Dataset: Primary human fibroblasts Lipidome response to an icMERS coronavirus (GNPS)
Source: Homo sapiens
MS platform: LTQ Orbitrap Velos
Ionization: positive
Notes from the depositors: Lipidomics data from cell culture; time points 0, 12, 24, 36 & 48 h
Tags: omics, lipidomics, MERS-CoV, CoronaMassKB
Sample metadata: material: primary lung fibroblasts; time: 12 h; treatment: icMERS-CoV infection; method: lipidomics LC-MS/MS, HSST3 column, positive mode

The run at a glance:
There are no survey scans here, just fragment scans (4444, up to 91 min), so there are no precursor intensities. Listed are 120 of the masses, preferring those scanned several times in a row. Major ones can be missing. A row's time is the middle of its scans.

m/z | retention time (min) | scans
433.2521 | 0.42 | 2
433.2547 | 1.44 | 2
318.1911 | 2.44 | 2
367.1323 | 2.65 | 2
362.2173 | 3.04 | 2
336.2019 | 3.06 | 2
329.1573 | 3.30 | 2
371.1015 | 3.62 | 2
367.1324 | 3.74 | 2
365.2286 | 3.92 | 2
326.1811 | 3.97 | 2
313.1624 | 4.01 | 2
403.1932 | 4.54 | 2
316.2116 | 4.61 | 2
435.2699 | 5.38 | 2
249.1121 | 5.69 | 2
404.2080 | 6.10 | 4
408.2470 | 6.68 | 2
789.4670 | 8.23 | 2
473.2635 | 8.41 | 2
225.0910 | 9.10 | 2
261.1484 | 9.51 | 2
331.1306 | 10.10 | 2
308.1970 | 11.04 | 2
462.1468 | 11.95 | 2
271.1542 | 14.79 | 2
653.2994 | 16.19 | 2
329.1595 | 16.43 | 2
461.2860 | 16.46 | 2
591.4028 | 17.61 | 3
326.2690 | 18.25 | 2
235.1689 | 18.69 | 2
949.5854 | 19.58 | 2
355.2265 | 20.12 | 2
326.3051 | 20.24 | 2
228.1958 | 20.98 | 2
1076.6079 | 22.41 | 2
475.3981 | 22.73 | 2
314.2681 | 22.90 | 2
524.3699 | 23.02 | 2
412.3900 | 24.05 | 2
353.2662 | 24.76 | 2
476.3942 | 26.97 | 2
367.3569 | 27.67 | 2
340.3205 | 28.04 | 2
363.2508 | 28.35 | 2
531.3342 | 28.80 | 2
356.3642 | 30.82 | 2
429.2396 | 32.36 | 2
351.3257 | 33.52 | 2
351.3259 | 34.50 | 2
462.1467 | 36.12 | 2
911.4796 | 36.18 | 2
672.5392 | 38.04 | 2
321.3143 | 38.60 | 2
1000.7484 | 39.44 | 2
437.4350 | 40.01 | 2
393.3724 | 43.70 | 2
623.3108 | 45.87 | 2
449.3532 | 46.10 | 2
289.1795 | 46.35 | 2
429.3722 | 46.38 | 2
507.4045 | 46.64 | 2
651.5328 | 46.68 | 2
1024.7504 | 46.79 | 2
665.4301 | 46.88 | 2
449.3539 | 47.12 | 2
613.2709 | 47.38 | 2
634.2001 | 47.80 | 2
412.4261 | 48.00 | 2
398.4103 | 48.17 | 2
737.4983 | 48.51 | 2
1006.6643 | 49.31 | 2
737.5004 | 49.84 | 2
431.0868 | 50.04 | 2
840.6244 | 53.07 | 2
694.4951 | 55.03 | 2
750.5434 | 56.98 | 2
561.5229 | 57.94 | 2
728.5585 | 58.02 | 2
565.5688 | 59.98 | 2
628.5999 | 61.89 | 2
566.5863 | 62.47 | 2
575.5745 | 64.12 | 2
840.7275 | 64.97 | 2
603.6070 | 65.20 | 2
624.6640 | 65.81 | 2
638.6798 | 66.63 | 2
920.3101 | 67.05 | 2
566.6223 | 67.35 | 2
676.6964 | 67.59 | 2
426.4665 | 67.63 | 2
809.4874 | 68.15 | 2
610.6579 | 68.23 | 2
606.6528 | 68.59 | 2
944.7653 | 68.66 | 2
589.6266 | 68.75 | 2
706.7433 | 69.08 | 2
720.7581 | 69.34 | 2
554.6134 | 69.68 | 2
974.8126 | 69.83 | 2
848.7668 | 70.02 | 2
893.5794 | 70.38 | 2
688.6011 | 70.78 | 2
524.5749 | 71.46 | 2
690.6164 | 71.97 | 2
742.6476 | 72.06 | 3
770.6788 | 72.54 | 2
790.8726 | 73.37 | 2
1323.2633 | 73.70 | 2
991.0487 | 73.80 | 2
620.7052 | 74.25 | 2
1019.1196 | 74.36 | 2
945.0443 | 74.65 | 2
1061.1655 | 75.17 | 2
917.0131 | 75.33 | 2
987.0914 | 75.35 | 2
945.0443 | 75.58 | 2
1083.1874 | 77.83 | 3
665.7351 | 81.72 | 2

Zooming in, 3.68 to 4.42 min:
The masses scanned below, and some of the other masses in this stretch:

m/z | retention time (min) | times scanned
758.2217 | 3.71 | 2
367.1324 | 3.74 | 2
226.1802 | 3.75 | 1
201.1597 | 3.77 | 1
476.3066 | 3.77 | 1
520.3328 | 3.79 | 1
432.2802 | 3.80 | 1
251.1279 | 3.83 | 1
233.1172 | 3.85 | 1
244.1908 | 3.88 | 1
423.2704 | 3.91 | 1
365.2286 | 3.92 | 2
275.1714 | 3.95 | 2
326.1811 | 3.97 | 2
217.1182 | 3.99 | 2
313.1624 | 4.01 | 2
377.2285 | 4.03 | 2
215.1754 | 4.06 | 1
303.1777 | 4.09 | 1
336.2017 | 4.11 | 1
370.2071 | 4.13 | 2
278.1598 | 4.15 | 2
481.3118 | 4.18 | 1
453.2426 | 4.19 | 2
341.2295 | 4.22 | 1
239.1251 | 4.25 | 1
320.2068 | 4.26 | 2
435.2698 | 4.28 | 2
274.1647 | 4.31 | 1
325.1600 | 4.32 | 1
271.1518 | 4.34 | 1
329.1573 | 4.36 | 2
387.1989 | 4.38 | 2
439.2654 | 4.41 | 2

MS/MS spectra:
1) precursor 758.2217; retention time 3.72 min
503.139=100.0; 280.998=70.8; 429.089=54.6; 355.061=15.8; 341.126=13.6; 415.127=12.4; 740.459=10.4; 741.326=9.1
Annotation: Likely siloxane background ion. A better scan would help confirm this.

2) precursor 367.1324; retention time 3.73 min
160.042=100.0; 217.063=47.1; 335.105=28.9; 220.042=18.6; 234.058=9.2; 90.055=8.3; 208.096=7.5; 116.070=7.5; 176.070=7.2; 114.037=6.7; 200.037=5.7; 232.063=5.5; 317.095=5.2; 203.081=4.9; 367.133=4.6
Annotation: [M+H]+ of C17H22N2O5S; a weak lead is COC(=O)C(NC(=O)Cc1ccccc1)C1NC(C(=O)O)C(C)(C)S1 or something close to it.
Peak formulas, by exact mass: 367.133: C17H23N2O5S+ precursor | 335.105: C16H19N2O4S+ | 317.095: C16H17N2O3S+ | 234.058: C12H12NO2S+ | 232.063: C9H14NO4S+ | 220.042: C11H10NO2S+ | 208.096: C11H14NO3+ | 203.081: C11H11N2O2+ | 200.037: C8H10NO3S+ | 176.070: C10H10NO2+ | 160.042: C6H10NO2S+ | 116.070: C5H10NO2+ | 114.037: C5H8NS+ | 90.055: C3H8NO2+
Candidates for C17H22N2O5S [M+H]+, with the chance of each: COC(=O)C(NC(=O)Cc1ccccc1)C1NC(C(=O)O)C(C)(C)S1, p=42% | something else, p=58%

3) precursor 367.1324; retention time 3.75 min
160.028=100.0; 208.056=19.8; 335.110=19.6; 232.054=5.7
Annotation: Composition C17H23N2O5S+; not identified further. A better scan would help confirm this.

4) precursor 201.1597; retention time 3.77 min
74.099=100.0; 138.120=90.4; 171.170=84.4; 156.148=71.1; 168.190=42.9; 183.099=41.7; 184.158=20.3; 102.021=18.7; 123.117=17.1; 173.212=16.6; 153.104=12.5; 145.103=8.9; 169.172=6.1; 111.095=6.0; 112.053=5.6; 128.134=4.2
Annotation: Tentative composition C10H21N2O2+. A better scan would help confirm this. Some main peaks are unassigned, so the spectrum may be mixed.

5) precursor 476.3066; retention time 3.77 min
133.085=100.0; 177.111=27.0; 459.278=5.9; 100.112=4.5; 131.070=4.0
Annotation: Likely decaethylene glycol, OCCOCCOCCOCCOCCOCCOCCOCCOCCOCCO (C20H42O11, [M+NH4]+). Likely class: Organooxygen compounds.
Peak formulas, by exact mass: 459.278: C20H43O11+ | 177.111: C8H17O4+ (piece *CCOCCOCCOCCO) | 133.085: C6H13O3+ (piece *CCOCCOCCO) | 131.070: C6H11O3+
Candidates for C20H42O11 [M+NH4]+, with the chance of each: decaethylene glycol, OCCOCCOCCOCCOCCOCCOCCOCCOCCOCCO, p=87% | something else, p=13%

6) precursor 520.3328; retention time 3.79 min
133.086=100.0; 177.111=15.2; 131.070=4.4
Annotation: Likely undecaethylene glycol, OCCOCCOCCOCCOCCOCCOCCOCCOCCOCCOCCO (C22H46O12, [M+NH4]+). Likely class: Organooxygen compounds.
Peak formulas, by exact mass: 177.111: C8H17O4+ (piece *CCOCCOCCOCCO) | 133.086: C6H13O3+ (piece *CCOCCOCCO) | 131.070: C6H11O3+
Candidates for C22H46O12 [M+NH4]+, with the chance of each: undecaethylene glycol, OCCOCCOCCOCCOCCOCCOCCOCCOCCOCCOCCO, p=87% | something else, p=13%

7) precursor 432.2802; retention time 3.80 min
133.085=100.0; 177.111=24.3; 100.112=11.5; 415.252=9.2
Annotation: Likely Nonaethylene glycol, OCCOCCOCCOCCOCCOCCOCCOCCOCCO (C18H38O10, [M+NH4]+).
Peak formulas, by exact mass: 415.252: C18H39O10+ | 177.111: C8H17O4+ (piece *CCOCCOCCOCCO) | 133.085: C6H13O3+ (piece *CCOCCOCCO)
Candidates for C18H38O10 [M+NH4]+, with the chance of each: Nonaethylene glycol, OCCOCCOCCOCCOCCOCCOCCOCCOCCO, p=77% | something else, p=23%

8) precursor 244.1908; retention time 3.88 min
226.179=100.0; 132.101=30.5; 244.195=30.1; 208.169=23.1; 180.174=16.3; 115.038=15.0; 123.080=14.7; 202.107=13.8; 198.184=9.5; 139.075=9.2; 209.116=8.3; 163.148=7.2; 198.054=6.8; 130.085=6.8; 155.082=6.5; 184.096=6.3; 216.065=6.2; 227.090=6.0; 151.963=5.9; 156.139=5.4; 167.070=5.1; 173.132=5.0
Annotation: Likely formula C13H25NO3 ([M+H]+, ion C13H26NO3+).
Peak formulas, by exact mass: 226.179: C13H24NO2+ | 208.169: C13H22NO+ | 198.184: C12H24NO+ | 180.174: C12H22N+ | 173.132: C13H17+ | 163.148: C12H19+ | 156.139: C9H18NO+ | 132.101: C6H14NO2+ | 123.080: C8H11O+ | 115.038: C5H7O3+

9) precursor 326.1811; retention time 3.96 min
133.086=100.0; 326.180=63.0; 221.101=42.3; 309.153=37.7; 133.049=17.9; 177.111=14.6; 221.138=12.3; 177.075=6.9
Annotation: [M+NH4]+ of C13H24O8; best candidate, uncertain: 1,3,6,9,12,15,18-heptaoxacycloicosan-2-one, O=C1OCCOCCOCCOCCOCCOCCO1.
Peak formulas, by exact mass: 326.180: C13H28NO8+ precursor | 309.153: C13H25O8+ | 221.138: C10H21O5+ | 221.101: C9H17O6+ | 177.111: C8H17O4+ | 177.075: C7H13O5+ | 133.086: C6H13O3+ | 133.049: C5H9O4+
Candidates for C13H24O8 [M+NH4]+, with the chance of each: 1,3,6,9,12,15,18-heptaoxacycloicosan-2-one, O=C1OCCOCCOCCOCCOCCOCCO1, p=70% | 1,4,7,10,13,16-hexaoxacyclooctadecane-2-carboxylic acid, O=C(O)C1COCCOCCOCCOCCOCCO1, p=5% | something else, p=25%

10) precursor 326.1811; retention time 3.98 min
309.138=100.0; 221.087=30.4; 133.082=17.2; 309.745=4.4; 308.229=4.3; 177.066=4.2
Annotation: Composition C13H28NO8+; not identified further. A better scan would help confirm this. Some main peaks are unassigned, so the spectrum may be mixed.

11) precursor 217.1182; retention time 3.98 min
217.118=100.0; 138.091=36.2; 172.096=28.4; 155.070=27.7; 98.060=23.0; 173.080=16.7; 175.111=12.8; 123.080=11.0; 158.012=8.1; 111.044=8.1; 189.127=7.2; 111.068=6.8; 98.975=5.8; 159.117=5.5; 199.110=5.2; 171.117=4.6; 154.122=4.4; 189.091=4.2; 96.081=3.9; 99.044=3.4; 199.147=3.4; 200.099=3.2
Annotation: Composition C9H17N2O4+; not identified further.
Peak formulas, by exact mass: 217.118: C9H17N2O4+ precursor | 173.080: C8H13O4+ | 172.096: C8H14NO3+ | 155.070: C8H11O3+ | 138.091: C8H12NO+ | 123.080: C8H11O+ | 111.044: C6H7O2+ | 99.044: C5H7O2+ | 98.060: C5H8NO+ | 96.081: C6H10N+

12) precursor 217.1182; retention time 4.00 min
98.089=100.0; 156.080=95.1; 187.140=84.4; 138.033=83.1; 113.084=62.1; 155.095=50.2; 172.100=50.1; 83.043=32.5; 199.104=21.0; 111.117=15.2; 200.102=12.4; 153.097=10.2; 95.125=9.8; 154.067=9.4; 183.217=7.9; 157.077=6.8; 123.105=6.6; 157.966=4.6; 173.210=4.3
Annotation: Composition C9H17N2O4+; not identified further. A better scan would help confirm this. Some main peaks are unassigned, so the spectrum may be mixed.

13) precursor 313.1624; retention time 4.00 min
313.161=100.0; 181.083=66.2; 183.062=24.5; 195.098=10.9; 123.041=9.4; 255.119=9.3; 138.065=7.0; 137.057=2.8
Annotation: Likely formula C14H26O6 ([M+Na]+, ion C14H26NaO6+).
Peak formulas, by exact mass: 313.161: C14H26NaO6+ precursor | 255.119: C11H20NaO5+ | 195.098: C9H16NaO3+ | 183.062: C7H12NaO4+ | 181.083: C8H14NaO3+ | 137.057: C6H10NaO2+ | 123.041: C5H8NaO2+

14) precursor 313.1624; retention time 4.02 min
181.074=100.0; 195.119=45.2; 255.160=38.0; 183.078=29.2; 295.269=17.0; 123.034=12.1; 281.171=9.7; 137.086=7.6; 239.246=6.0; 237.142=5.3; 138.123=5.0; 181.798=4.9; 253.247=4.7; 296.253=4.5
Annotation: Tentative composition C14H26NaO6+. A better scan would help confirm this. Some main peaks are unassigned, so the spectrum may be mixed.

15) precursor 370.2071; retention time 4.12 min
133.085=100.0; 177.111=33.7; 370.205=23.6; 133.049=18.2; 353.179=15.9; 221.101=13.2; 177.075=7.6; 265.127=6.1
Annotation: Losses from the precursor: NH3 to 353.179. Tentative formulas, best first: C15H32NO9+ 0.73. The first would be C15H28O9 as [M+NH4]+. If C15H32NO9+: assigned product ions: 353.179 C15H29O9+, 265.127 C11H21O7+, 221.101 C9H17O6+, 177.111 C8H17O4+, 177.075 C7H13O5+, 133.085 C6H13O3+, 133.049 C5H9O4+.

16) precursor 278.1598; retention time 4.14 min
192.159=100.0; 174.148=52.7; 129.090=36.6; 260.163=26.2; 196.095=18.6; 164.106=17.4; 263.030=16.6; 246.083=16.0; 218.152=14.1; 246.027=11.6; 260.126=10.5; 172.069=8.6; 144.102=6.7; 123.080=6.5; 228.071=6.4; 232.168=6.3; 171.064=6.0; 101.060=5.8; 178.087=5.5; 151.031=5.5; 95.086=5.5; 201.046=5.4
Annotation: Losses from the precursor: C3H2O3 to 192.159. Low-mass fragments fit 101.060 C5H9O2+, 95.086 C7H11+. Tentative formulas, best first: C12H24NO6+ 0.49.

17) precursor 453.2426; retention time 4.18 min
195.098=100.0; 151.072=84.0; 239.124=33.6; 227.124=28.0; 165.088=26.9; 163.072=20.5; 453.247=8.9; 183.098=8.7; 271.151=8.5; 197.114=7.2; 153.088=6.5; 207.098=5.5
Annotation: Tentative formulas, best first: C22H38NaO8+ 0.17.

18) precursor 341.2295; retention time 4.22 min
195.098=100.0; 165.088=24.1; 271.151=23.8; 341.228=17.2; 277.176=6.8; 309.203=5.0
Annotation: Unknown.

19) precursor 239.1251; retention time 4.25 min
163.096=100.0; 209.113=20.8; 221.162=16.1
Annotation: No confident match or formula.

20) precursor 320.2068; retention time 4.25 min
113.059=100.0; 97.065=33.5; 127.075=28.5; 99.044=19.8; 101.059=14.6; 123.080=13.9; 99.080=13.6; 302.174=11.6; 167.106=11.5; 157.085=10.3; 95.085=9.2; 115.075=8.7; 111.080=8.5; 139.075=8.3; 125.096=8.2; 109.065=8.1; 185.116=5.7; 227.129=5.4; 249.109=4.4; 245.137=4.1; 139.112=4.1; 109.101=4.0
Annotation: Likely formula C15H26O6 ([M+NH4]+, ion C15H30NO6+).
Peak formulas, by exact mass: 245.137: C12H21O5+ | 227.129: C12H19O4+ | 185.116: C10H17O3+ | 167.106: C10H15O2+ | 157.085: C8H13O3+ | 139.112: C9H15O+ | 139.075: C8H11O2+ | 127.075: C7H11O2+ | 125.096: C8H13O+ | 123.080: C8H11O+ | 115.075: C6H11O2+ | 113.059: C6H9O2+ | 111.080: C7H11O+ | 109.101: C8H13+ | 109.065: C7H9O+ | 101.059: C5H9O2+ | 99.080: C6H11O+ | 99.044: C5H7O2+ | 97.065: C6H9O+ | 95.085: C7H11+
Candidates for C15H26O6 [M+NH4]+, with the chance of each: CC1(C)OCC(C2OC(C)(C)OC2C2COC(C)(C)O2)O1, p=21% | something else, p=79%

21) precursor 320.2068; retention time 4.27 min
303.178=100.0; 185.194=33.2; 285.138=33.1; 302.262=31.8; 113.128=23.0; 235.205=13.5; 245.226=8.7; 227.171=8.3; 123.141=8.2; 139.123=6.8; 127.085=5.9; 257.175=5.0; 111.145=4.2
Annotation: Composition C15H30NO6+; not identified further. A better scan would help confirm this. Some main peaks are unassigned, so the spectrum may be mixed.

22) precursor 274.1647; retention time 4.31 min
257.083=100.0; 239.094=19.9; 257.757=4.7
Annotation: Composition C13H24NO5+; not identified further. A better scan would help confirm this. Some main peaks are unassigned, so the spectrum may be mixed.

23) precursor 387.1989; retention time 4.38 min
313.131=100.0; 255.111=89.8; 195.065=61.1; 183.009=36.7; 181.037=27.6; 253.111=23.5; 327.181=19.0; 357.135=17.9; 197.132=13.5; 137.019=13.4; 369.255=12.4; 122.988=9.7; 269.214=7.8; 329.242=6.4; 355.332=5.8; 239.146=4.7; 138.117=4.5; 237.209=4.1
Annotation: Tentative composition C17H32NaO8+. A better scan would help confirm this. Some main peaks are unassigned, so the spectrum may be mixed.

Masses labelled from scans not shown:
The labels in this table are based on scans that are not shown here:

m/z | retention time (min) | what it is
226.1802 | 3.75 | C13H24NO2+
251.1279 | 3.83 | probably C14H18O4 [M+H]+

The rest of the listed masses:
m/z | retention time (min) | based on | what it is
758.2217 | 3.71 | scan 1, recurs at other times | probably a siloxane background ion (perhaps background, or a peak's tail)
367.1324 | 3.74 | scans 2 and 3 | tentatively COC(=O)C(NC(=O)Cc1ccccc1)C1NC(C(=O)O)C(C)(C)S1 or an isomer, C17H22N2O5S [M+H]+
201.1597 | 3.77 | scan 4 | tentatively C10H21N2O2+ (the spectrum may be mixed)
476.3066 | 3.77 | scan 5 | likely decaethylene glycol, C20H42O11 [M+NH4]+, usually a lab contaminant
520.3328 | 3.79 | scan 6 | likely undecaethylene glycol, C22H46O12 [M+NH4]+, usually a lab contaminant
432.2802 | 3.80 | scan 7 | likely Nonaethylene glycol, C18H38O10 [M+NH4]+, usually a lab contaminant
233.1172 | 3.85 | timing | probably [M+H-H2O]+ of the molecule that gives 251.1279 (C14H18O4)
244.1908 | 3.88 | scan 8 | probably C13H25NO3 [M+H]+
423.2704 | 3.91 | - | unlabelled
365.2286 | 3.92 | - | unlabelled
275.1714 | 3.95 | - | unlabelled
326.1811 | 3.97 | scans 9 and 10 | tentatively 1,3,6,9,12,15,18-heptaoxacycloicosan-2-one, C13H24O8 [M+NH4]+, usually a lab contaminant
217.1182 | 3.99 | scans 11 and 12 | C9H17N2O4+
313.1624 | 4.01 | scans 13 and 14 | probably C14H26O6 [M+Na]+
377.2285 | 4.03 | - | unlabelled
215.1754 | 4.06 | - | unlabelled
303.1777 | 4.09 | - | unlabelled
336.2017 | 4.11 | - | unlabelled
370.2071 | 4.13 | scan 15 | unlabelled
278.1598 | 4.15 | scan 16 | unlabelled
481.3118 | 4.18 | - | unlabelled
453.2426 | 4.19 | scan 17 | unlabelled
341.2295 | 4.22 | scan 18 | unlabelled
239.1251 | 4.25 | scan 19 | unlabelled
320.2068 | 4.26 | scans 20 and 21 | probably C15H26O6 [M+NH4]+
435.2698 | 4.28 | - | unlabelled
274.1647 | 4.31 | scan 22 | probably C13H24NO5+ (the spectrum may be mixed)
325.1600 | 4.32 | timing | probably [M+Na]+ of the molecule that gives 320.2068 (C15H26O6)
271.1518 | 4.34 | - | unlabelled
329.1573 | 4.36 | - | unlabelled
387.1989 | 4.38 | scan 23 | tentatively C17H32NaO8+ (the spectrum may be mixed)
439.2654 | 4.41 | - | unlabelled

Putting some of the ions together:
- At 3.83 min, 2 masses probably come from one molecule, C14H18O4: 251.1279 [M+H]+ and 233.1172 [M+H-H2O]+.
- At 4.26 min, 2 masses probably come from one molecule, C15H26O6: 320.2068 [M+NH4]+ and 325.1600 [M+Na]+.